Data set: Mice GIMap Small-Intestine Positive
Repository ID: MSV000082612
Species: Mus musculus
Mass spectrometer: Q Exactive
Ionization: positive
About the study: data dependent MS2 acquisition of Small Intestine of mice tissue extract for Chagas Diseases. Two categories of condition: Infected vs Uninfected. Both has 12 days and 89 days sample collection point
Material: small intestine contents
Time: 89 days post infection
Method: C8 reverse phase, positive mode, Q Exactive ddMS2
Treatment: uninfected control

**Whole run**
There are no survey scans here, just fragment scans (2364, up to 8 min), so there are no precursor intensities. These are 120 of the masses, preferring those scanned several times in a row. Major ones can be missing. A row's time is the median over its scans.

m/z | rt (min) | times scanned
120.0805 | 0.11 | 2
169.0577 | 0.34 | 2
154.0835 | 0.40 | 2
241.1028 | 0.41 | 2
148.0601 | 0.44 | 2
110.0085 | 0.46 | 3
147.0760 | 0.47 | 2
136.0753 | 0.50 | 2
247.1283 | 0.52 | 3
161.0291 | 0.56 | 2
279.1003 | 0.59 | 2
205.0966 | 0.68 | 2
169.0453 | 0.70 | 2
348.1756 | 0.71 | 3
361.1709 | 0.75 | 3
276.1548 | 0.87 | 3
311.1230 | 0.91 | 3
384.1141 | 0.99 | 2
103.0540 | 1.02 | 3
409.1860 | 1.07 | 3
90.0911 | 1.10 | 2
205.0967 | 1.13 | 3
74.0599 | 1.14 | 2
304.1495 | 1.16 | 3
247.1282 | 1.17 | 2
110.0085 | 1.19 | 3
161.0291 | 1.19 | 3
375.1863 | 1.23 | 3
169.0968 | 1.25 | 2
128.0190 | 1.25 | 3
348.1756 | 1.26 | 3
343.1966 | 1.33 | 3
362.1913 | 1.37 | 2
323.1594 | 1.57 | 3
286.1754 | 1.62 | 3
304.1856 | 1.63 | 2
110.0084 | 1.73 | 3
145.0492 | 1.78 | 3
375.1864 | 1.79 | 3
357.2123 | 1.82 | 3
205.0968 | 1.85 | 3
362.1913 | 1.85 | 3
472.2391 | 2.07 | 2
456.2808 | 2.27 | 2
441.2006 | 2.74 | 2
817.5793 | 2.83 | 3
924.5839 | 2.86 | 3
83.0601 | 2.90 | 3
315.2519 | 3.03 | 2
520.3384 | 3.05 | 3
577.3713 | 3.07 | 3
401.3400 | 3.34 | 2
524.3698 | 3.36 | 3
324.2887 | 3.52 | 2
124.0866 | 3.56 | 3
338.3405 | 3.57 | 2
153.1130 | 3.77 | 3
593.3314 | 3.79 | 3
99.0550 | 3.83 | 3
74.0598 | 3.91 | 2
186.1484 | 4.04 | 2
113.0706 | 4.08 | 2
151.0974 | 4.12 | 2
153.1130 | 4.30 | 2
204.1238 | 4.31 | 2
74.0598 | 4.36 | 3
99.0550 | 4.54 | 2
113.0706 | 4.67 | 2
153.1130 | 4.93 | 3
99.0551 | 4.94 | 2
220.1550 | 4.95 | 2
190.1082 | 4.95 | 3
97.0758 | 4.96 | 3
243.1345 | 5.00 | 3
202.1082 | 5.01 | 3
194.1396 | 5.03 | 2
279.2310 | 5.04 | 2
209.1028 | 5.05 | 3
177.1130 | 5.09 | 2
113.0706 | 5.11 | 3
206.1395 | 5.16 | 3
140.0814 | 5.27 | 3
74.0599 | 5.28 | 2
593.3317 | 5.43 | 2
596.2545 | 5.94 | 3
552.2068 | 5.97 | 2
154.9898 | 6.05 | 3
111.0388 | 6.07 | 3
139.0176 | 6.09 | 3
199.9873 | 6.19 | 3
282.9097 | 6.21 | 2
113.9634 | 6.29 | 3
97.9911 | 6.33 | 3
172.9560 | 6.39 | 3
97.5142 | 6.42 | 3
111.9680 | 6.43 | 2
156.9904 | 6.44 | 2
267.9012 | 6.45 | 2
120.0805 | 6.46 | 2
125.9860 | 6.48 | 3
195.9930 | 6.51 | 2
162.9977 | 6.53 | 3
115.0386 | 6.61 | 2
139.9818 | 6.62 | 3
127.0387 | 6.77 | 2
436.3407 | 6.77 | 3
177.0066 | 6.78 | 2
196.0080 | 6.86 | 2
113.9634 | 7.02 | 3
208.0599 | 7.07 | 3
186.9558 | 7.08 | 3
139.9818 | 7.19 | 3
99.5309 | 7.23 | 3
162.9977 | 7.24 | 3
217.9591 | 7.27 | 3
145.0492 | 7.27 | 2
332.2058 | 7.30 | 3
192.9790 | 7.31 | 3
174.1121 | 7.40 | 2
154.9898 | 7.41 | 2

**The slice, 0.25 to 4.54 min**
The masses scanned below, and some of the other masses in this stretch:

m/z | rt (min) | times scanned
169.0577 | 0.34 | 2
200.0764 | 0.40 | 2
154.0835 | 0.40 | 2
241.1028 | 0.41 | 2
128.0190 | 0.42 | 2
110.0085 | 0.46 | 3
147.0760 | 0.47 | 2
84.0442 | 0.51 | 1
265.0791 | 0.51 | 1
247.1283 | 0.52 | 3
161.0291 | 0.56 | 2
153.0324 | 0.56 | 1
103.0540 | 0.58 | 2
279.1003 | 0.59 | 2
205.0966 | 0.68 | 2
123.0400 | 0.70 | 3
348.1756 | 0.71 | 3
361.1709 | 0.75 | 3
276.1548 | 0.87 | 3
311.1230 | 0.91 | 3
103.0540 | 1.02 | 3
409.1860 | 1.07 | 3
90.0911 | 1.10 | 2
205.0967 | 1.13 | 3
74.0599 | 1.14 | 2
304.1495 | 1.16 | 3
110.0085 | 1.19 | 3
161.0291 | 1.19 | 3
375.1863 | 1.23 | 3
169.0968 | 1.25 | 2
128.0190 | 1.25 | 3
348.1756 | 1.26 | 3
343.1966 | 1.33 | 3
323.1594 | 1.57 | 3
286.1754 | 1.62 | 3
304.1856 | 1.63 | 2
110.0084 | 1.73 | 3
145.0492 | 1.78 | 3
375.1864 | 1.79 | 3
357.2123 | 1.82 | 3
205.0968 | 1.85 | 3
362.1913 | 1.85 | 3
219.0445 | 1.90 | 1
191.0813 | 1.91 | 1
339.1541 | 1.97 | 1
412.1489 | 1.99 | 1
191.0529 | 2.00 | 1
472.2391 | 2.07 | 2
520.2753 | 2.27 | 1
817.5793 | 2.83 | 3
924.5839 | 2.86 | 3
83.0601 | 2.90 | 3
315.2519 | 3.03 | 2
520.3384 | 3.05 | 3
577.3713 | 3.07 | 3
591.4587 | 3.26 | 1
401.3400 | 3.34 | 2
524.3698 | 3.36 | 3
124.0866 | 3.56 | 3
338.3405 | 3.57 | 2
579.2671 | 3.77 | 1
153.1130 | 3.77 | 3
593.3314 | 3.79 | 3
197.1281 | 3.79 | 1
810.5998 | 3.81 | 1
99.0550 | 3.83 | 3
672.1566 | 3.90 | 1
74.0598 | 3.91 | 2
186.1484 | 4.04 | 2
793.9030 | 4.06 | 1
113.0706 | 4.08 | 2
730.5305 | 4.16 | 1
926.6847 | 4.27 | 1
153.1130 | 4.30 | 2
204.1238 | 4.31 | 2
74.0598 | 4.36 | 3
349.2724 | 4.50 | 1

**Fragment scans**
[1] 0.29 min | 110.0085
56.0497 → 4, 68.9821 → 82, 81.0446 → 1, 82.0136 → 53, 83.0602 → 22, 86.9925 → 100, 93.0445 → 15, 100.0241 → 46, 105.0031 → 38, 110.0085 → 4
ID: Probably not a sample metabolite as such: magnesium adduct ion, MgC3H4NO2+.

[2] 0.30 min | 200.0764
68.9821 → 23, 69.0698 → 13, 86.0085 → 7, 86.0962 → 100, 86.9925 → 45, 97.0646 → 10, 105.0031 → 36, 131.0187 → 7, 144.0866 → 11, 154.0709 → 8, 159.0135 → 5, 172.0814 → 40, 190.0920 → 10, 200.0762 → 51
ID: Tentative composition C6H10N5O3+. May be an in-source fragment. Much of the strong signal is not assigned to this ion.

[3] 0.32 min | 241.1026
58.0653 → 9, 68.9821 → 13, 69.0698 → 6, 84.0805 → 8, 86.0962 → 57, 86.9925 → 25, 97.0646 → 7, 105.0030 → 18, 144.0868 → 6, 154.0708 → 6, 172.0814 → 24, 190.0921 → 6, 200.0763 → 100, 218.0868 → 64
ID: Small ions: 97.0646 C6H9O+, 69.0698 C5H9+, 58.0653 C3H8N+.

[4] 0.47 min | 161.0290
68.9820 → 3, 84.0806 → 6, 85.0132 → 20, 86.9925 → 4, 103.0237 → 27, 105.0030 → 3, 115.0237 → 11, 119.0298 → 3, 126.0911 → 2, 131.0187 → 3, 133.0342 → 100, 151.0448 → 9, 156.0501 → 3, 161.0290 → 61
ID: Probably not a sample metabolite as such: magnesium adduct ion, MgC4H9O5+.

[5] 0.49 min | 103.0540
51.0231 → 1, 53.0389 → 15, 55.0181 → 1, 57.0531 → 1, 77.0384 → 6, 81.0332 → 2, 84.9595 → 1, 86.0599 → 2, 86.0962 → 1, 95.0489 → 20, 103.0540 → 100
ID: Composition C8H7+; not identified further.

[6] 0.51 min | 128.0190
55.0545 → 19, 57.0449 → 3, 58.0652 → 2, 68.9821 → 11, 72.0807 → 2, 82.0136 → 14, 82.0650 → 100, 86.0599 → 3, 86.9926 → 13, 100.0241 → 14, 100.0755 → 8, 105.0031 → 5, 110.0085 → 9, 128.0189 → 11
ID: Losses from the precursor: CO to 100.0241, CH2O2 to 82.0136.

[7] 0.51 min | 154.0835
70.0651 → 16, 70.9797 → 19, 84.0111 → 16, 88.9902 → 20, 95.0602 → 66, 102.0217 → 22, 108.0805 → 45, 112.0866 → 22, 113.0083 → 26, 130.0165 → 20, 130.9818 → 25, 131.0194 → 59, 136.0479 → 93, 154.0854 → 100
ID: Small ions: 112.0866 C5H10N3+, 95.0602 C5H7N2+, 70.0651 C4H8N+.

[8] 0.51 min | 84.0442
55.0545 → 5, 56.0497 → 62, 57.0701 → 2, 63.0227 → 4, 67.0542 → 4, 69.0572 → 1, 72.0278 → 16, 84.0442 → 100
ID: Likely formula C4H5NO ([M+H]+, ion C4H6NO+). A better scan would help confirm this.
Fragment ions: 56.0497: C3H6N+ | 84.0442: precursor

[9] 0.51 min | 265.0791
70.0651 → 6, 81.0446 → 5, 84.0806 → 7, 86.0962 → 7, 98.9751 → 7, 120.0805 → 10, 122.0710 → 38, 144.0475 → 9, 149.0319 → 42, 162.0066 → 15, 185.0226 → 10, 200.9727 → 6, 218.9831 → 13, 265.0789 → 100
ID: [M+Na]+ of C10H14N2O5; a weak lead is Thymidine, Cc1cn(C2CC(O)C(CO)O2)c(=O)[nH]c1=O or something close to it.

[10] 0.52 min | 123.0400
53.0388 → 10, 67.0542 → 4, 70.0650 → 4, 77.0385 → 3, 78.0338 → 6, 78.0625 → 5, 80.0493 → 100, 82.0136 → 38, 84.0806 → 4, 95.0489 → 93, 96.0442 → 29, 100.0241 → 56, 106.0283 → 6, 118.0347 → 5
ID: Tentative composition C2H7N2O4+. May be an in-source fragment.

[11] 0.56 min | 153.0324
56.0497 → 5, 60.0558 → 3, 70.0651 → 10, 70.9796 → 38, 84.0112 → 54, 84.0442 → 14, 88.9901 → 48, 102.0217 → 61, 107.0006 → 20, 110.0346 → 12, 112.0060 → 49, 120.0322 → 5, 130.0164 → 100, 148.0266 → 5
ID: Probably not a sample metabolite as such: magnesium adduct ion, MgC5H9N2S+.

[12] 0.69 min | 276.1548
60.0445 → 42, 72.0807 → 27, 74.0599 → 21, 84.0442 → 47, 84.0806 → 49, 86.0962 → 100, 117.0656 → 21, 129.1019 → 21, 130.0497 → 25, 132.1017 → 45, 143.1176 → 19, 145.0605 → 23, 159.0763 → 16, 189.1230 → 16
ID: [M+H]+ of C11H21N3O5; a weak lead is Ser-Gly-Leu, CC(C)CC(NC(=O)CNC(=O)C(N)CO)C(=O)O or something close to it. Class: Carboxylic acids and derivatives.
Chance of each structure for C11H21N3O5 [M+H]+: Ser-Gly-Leu, CC(C)CC(NC(=O)CNC(=O)C(N)CO)C(=O)O 45% | Ser-Gly-Ile, CCC(C)C(NC(=O)CNC(=O)C(N)CO)C(=O)O 5% | something else 50%
Fragment ions: 60.0445: C2H6NO+ | 72.0807: C4H10N+ | 74.0599: C3H8NO+ | 84.0442: C4H6NO+ | 84.0806: C5H10N+ | 86.0962: C5H12N+ | 117.0656: C4H9N2O2+ | 129.1019: C6H13N2O+ | 130.0497: C5H8NO3+ | 132.1017: C6H14NO2+ | 143.1176: C7H15N2O+ | 145.0605: C5H9N2O3+ | 159.0763: C6H11N2O3+ | 189.1230: C8H17N2O3+

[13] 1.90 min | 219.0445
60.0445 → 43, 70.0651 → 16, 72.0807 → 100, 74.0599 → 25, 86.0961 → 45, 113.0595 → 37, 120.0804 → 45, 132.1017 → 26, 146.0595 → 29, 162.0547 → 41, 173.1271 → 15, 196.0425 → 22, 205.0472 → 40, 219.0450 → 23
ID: Small ions: 113.0595 C6H9O2+, 74.0599 C3H8NO+, 72.0807 C4H10N+, 70.0651 C4H8N+, 60.0445 C2H6NO+.

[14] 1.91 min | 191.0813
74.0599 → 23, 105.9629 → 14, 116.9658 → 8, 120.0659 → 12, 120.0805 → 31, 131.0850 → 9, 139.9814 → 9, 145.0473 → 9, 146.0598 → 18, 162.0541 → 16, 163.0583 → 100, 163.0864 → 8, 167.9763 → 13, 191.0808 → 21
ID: Losses from the precursor: CH3NO to 146.0598. Small ions: 120.0805 C8H10N+.

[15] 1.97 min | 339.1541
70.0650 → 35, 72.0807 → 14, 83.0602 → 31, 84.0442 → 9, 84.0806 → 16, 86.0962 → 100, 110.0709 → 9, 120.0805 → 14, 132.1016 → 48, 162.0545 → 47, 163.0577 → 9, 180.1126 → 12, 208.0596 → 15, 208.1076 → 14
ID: Tentative composition C16H23N2O6+. Class: Carboxylic acids and derivatives.
Fragment ions: 70.0650: C4H8N+ | 72.0807: C4H10N+ | 83.0602: C4H7N2+ | 84.0442: C4H6NO+ | 84.0806: C5H10N+ | 86.0962: C5H12N+ | 120.0805: C8H10N+ | 132.1016: C6H14NO2+ | 162.0545: C9H8NO2+ | 208.0596: C10H10NO4+

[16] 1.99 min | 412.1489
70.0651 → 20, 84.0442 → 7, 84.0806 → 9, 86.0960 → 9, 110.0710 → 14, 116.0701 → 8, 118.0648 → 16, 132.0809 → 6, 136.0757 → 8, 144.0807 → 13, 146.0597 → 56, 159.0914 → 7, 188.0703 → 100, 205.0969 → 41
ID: Likely formula C21H21N3O6 ([M+H]+, ion C21H22N3O6+). Class: Carboxylic acids and derivatives.
Chance of each structure for C21H21N3O6 [M+H]+: O=C(NC(Cc1ccc(O)cc1)C(=O)O)NC(Cc1c[nH]c2ccccc12)C(=O)O (in silico) 14% | CC1(C(=O)O)CC(=CC=NC(Cc2c[nH]c3ccccc23)C(=O)O)C=C(C(=O)O)N1 3% | something else 83%
Fragment ions: 70.0651: C4H8N+ | 84.0442: C4H6NO+ | 84.0806: C5H10N+ | 86.0960: C5H12N+ | 110.0710: C5H8N3+ | 116.0701: C5H10NO2+ | 118.0648: C8H8N+ | 132.0809: C9H10N+ | 136.0757: C8H10NO+ | 144.0807: C10H10N+ | 146.0597: C9H8NO+ | 159.0914: C10H11N2+ | 188.0703: C11H10NO2+ | 205.0969: C11H13N2O2+

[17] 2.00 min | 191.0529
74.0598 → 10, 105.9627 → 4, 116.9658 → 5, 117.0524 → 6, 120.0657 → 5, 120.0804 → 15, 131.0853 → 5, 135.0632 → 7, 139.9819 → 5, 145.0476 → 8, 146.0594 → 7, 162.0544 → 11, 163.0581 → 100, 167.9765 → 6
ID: Losses from the precursor: CO to 163.0581. Small ions: 120.0804 C8H10N+.

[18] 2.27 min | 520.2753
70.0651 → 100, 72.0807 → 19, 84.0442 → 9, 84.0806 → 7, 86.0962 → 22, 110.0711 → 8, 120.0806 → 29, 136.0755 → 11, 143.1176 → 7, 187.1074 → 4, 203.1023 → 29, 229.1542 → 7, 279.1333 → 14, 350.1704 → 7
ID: Likely formula C25H37N5O7 ([M+H]+, ion C25H38N5O7+). A better scan would help confirm this.
Chance of each structure for C25H37N5O7 [M+H]+: CC(C)CC(N)C(=O)NC(CCC(N)=O)C(=O)N1CCCC1C(=O)NC(Cc1ccc(O)cc1)C(=O)O (in silico) 13% | something else 87%
Fragment ions: 70.0651: C4H8N+ | 72.0807: C4H10N+ | 84.0442: C4H6NO+ | 84.0806: C5H10N+ | 86.0962: C5H12N+ | 110.0711: C5H8N3+ | 120.0806: C8H10N+ | 136.0755: C8H10NO+ | 143.1176: C7H15N2O+ | 187.1074: C8H15N2O3+ | 203.1023: C8H15N2O4+ | 229.1542: C11H21N2O3+ | 279.1333: C14H19N2O4+ | 350.1704: C17H24N3O5+

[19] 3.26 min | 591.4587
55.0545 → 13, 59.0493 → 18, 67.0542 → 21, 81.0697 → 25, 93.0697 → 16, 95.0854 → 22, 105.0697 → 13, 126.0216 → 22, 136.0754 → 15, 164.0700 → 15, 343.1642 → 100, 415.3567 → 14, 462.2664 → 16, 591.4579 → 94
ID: Small ions: 136.0754 C8H10NO+, 105.0697 C8H9+, 95.0854 C7H11+, 93.0697 C7H9+, 81.0697 C6H9+, 67.0542 C5H7+, 59.0493 C3H7O+, 55.0545 C4H7+.

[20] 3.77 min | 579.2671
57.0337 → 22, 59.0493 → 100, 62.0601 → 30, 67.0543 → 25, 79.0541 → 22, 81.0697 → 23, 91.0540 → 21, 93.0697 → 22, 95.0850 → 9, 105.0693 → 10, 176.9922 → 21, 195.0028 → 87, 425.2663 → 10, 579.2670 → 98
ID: Tentative composition C28H45NaO9P+. This ion alone may not settle the call.
Fragment ions: 57.0337: C3H5O+ | 59.0493: C3H7O+ | 67.0543: C5H7+ | 79.0541: C6H7+ | 81.0697: C6H9+ | 91.0540: C7H7+ | 93.0697: C7H9+ | 95.0850: C7H11+ | 105.0693: C8H9+ | 176.9922: C3H7NaO5P+ | 195.0028: C3H9NaO6P+ | 579.2670: precursor

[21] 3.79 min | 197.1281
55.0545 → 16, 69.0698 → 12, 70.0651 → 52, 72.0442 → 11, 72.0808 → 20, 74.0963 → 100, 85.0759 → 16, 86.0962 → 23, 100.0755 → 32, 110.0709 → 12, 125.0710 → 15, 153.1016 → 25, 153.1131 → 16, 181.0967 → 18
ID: Tentative composition C10H17N2O2+.
Fragment ions: 55.0545: C4H7+ | 69.0698: C5H9+ | 70.0651: C4H8N+ | 72.0442: C3H6NO+ | 72.0808: C4H10N+ | 74.0963: C4H12N+ | 85.0759: C4H9N2+ | 86.0962: C5H12N+ | 100.0755: C5H10NO+ | 125.0710: C6H9N2O+ | 153.1016: C8H13N2O+ | 181.0967: C9H13N2O2+

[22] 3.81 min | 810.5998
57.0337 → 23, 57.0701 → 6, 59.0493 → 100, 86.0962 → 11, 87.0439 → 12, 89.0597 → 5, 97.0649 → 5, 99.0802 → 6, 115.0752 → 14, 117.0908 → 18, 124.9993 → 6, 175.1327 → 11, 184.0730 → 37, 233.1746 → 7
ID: Likely formula C46H84NO8P ([M+H]+, ion C46H85NO8P+). Class: Glycerophospholipids. A better scan would help confirm this.
Fragment ions: 57.0337: C3H5O+ | 57.0701: C4H9+ | 59.0493: C3H7O+ | 86.0962: C5H12N+ | 87.0439: C4H7O2+ | 97.0649: C6H9O+ | 99.0802: C6H11O+ | 115.0752: C6H11O2+ | 117.0908: C6H13O2+ | 124.9993: C2H6O4P+ | 175.1327: C9H19O3+ | 184.0730: C5H15NO4P+ | 233.1746: C12H25O4+

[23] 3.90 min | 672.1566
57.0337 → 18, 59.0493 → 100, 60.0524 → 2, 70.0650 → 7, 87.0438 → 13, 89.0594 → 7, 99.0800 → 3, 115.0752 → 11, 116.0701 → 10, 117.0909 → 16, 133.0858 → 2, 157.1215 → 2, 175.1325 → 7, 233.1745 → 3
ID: Small ions: 117.0909 C6H13O2+, 116.0701 C5H10NO2+, 115.0752 C6H11O2+, 89.0594 C4H9O2+, 87.0438 C4H7O2+, 70.0650 C4H8N+, 59.0493 C3H7O+, 57.0337 C3H5O+.

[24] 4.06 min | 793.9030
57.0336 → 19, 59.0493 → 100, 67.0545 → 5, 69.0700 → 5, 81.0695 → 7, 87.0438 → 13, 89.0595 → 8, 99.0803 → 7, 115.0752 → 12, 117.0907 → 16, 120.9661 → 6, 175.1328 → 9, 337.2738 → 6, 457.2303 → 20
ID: Small ions: 117.0907 C6H13O2+, 115.0752 C6H11O2+, 99.0803 C6H11O+, 89.0595 C4H9O2+, 87.0438 C4H7O2+, 81.0695 C6H9+, 69.0700 C5H9+, 67.0545 C5H7+, 59.0493 C3H7O+, 57.0336 C3H5O+.

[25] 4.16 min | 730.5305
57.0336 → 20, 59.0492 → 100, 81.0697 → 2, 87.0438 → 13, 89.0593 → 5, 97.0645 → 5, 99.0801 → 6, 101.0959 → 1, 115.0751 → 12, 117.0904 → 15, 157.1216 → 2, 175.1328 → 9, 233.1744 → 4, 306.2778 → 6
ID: Likely formula C36H72O13 ([M+NH4]+, ion C36H76NO13+).
Fragment ions: 57.0336: C3H5O+ | 59.0492: C3H7O+ | 87.0438: C4H7O2+ | 89.0593: C4H9O2+ | 97.0645: C6H9O+ | 99.0801: C6H11O+ | 115.0751: C6H11O2+ | 117.0904: C6H13O2+ | 175.1328: C9H19O3+ | 233.1744: C12H25O4+ | 306.2778: C20H36NO+

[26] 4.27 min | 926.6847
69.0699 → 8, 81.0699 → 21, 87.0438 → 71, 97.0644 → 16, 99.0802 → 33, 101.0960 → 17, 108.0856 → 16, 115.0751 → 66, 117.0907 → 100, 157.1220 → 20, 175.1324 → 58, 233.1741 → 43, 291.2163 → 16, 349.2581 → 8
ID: Small ions: 157.1220 C9H17O2+, 117.0907 C6H13O2+, 115.0751 C6H11O2+, 101.0960 C6H13O+, 99.0802 C6H11O+, 97.0644 C6H9O+, 87.0438 C4H7O2+, 81.0699 C6H9+, 69.0699 C5H9+.

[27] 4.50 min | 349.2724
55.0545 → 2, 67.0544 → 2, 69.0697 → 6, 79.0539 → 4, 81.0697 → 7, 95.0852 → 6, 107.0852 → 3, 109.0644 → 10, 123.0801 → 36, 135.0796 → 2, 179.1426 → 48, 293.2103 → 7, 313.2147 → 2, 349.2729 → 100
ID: [M+H]+ of C22H36O3; a weak lead is 12,15-Epoxy-13,14-dimethyleicosa-10,12,14-trienoic acid, CCCCCc1oc(C=CCCCCCCCCC(=O)O)c(C)c1C or something close to it. Class: Fatty Acyls.
Fragment ions: 55.0545: C4H7+ | 67.0544: C5H7+ | 69.0697: C5H9+ | 79.0539: C6H7+ | 81.0697: C6H9+ | 95.0852: C7H11+ | 107.0852: C8H11+ | 109.0644: C7H9O+ | 123.0801: C8H11O+ | 135.0796: C9H11O+ | 179.1426: C12H19O+ | 293.2103: C18H29O3+ | 349.2729: precursor

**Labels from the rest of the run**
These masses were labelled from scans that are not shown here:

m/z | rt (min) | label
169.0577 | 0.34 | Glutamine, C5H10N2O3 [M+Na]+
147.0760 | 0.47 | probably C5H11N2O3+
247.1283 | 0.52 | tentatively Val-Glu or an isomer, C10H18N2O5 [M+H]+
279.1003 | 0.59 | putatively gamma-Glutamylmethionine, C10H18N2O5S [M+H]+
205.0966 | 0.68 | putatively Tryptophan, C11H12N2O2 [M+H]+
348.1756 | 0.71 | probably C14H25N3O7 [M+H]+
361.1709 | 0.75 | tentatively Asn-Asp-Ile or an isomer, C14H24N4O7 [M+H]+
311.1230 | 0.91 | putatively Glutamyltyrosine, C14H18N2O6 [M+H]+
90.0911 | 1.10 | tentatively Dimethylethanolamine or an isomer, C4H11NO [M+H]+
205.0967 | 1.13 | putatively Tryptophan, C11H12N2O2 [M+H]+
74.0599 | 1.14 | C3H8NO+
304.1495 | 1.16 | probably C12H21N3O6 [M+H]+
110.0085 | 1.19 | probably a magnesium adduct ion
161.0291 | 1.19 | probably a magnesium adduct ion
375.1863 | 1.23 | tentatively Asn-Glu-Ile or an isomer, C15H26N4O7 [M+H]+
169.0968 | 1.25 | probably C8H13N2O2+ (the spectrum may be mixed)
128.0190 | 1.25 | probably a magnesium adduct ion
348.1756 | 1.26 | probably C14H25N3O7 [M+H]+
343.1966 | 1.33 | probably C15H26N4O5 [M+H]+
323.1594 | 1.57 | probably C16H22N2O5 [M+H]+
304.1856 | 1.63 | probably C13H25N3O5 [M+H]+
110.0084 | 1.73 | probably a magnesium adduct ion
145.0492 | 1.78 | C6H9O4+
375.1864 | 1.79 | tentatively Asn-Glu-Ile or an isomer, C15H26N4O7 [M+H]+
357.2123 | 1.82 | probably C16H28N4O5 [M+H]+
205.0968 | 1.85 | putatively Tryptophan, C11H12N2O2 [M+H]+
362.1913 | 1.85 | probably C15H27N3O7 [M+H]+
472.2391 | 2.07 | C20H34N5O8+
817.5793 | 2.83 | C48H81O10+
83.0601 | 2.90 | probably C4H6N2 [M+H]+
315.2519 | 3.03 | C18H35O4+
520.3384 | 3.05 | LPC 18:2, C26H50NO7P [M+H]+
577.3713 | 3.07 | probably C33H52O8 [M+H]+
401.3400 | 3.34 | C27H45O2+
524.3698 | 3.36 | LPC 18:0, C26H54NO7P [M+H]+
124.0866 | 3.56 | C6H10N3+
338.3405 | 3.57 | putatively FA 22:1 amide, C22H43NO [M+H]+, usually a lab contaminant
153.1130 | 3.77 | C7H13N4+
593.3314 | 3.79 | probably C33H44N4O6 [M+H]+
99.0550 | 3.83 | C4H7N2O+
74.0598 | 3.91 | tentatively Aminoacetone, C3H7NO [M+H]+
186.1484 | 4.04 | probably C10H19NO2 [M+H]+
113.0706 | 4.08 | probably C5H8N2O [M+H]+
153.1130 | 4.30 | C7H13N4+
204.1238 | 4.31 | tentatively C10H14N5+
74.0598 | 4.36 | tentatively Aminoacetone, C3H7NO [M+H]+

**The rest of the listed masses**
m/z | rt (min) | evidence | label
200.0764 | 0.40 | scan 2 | tentatively C6H10N5O3+ (the spectrum may be mixed)
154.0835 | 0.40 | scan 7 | unknown
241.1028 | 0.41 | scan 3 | unknown
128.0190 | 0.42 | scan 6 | unknown
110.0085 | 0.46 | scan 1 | probably a magnesium adduct ion
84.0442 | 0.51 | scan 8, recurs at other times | probably C4H5NO [M+H]+ (perhaps background, or a peak's tail)
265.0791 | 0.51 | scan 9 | tentatively Thymidine or an isomer, C10H14N2O5 [M+Na]+
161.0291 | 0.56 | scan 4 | probably a magnesium adduct ion
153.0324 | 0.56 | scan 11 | probably a magnesium adduct ion
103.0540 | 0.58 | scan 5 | probably C8H7+
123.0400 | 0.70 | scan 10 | tentatively C2H7N2O4+
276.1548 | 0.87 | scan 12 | tentatively Ser-Gly-Leu or an isomer, C11H21N3O5 [M+H]+
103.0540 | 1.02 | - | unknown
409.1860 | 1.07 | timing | probably [2M+H]+ of the molecule that gives 205.0967 (putatively Tryptophan)
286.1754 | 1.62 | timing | probably [M+H-H2O]+ of the molecule that gives 304.1856 (C13H25N3O5)
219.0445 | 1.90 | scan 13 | unknown
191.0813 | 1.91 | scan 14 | unknown
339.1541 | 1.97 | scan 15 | tentatively C16H23N2O6+
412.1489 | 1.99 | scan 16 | probably C21H21N3O6 [M+H]+
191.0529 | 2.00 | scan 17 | unknown
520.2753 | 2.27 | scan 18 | probably C25H37N5O7 [M+H]+
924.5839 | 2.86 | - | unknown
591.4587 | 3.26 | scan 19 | unknown
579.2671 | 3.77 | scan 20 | tentatively C28H45NaO9P+
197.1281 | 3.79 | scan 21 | tentatively C10H17N2O2+
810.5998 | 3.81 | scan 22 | probably C46H84NO8P [M+H]+
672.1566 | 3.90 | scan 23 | unknown
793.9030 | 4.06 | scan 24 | unknown
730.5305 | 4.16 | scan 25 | probably C36H72O13 [M+NH4]+
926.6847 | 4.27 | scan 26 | unknown
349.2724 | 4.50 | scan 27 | tentatively 12,15-Epoxy-13,14-dimethyleicosa-10,12,14-trienoic acid or an isomer, C22H36O3 [M+H]+

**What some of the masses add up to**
- At 1.13 min, 2 masses probably come from one molecule, putatively Tryptophan (C11H12N2O2): 205.0967 [M+H]+ and 409.1860 [2M+H]+.
- At 1.63 min, 2 masses probably come from one molecule, C13H25N3O5: 304.1856 [M+H]+ and 286.1754 [M+H-H2O]+.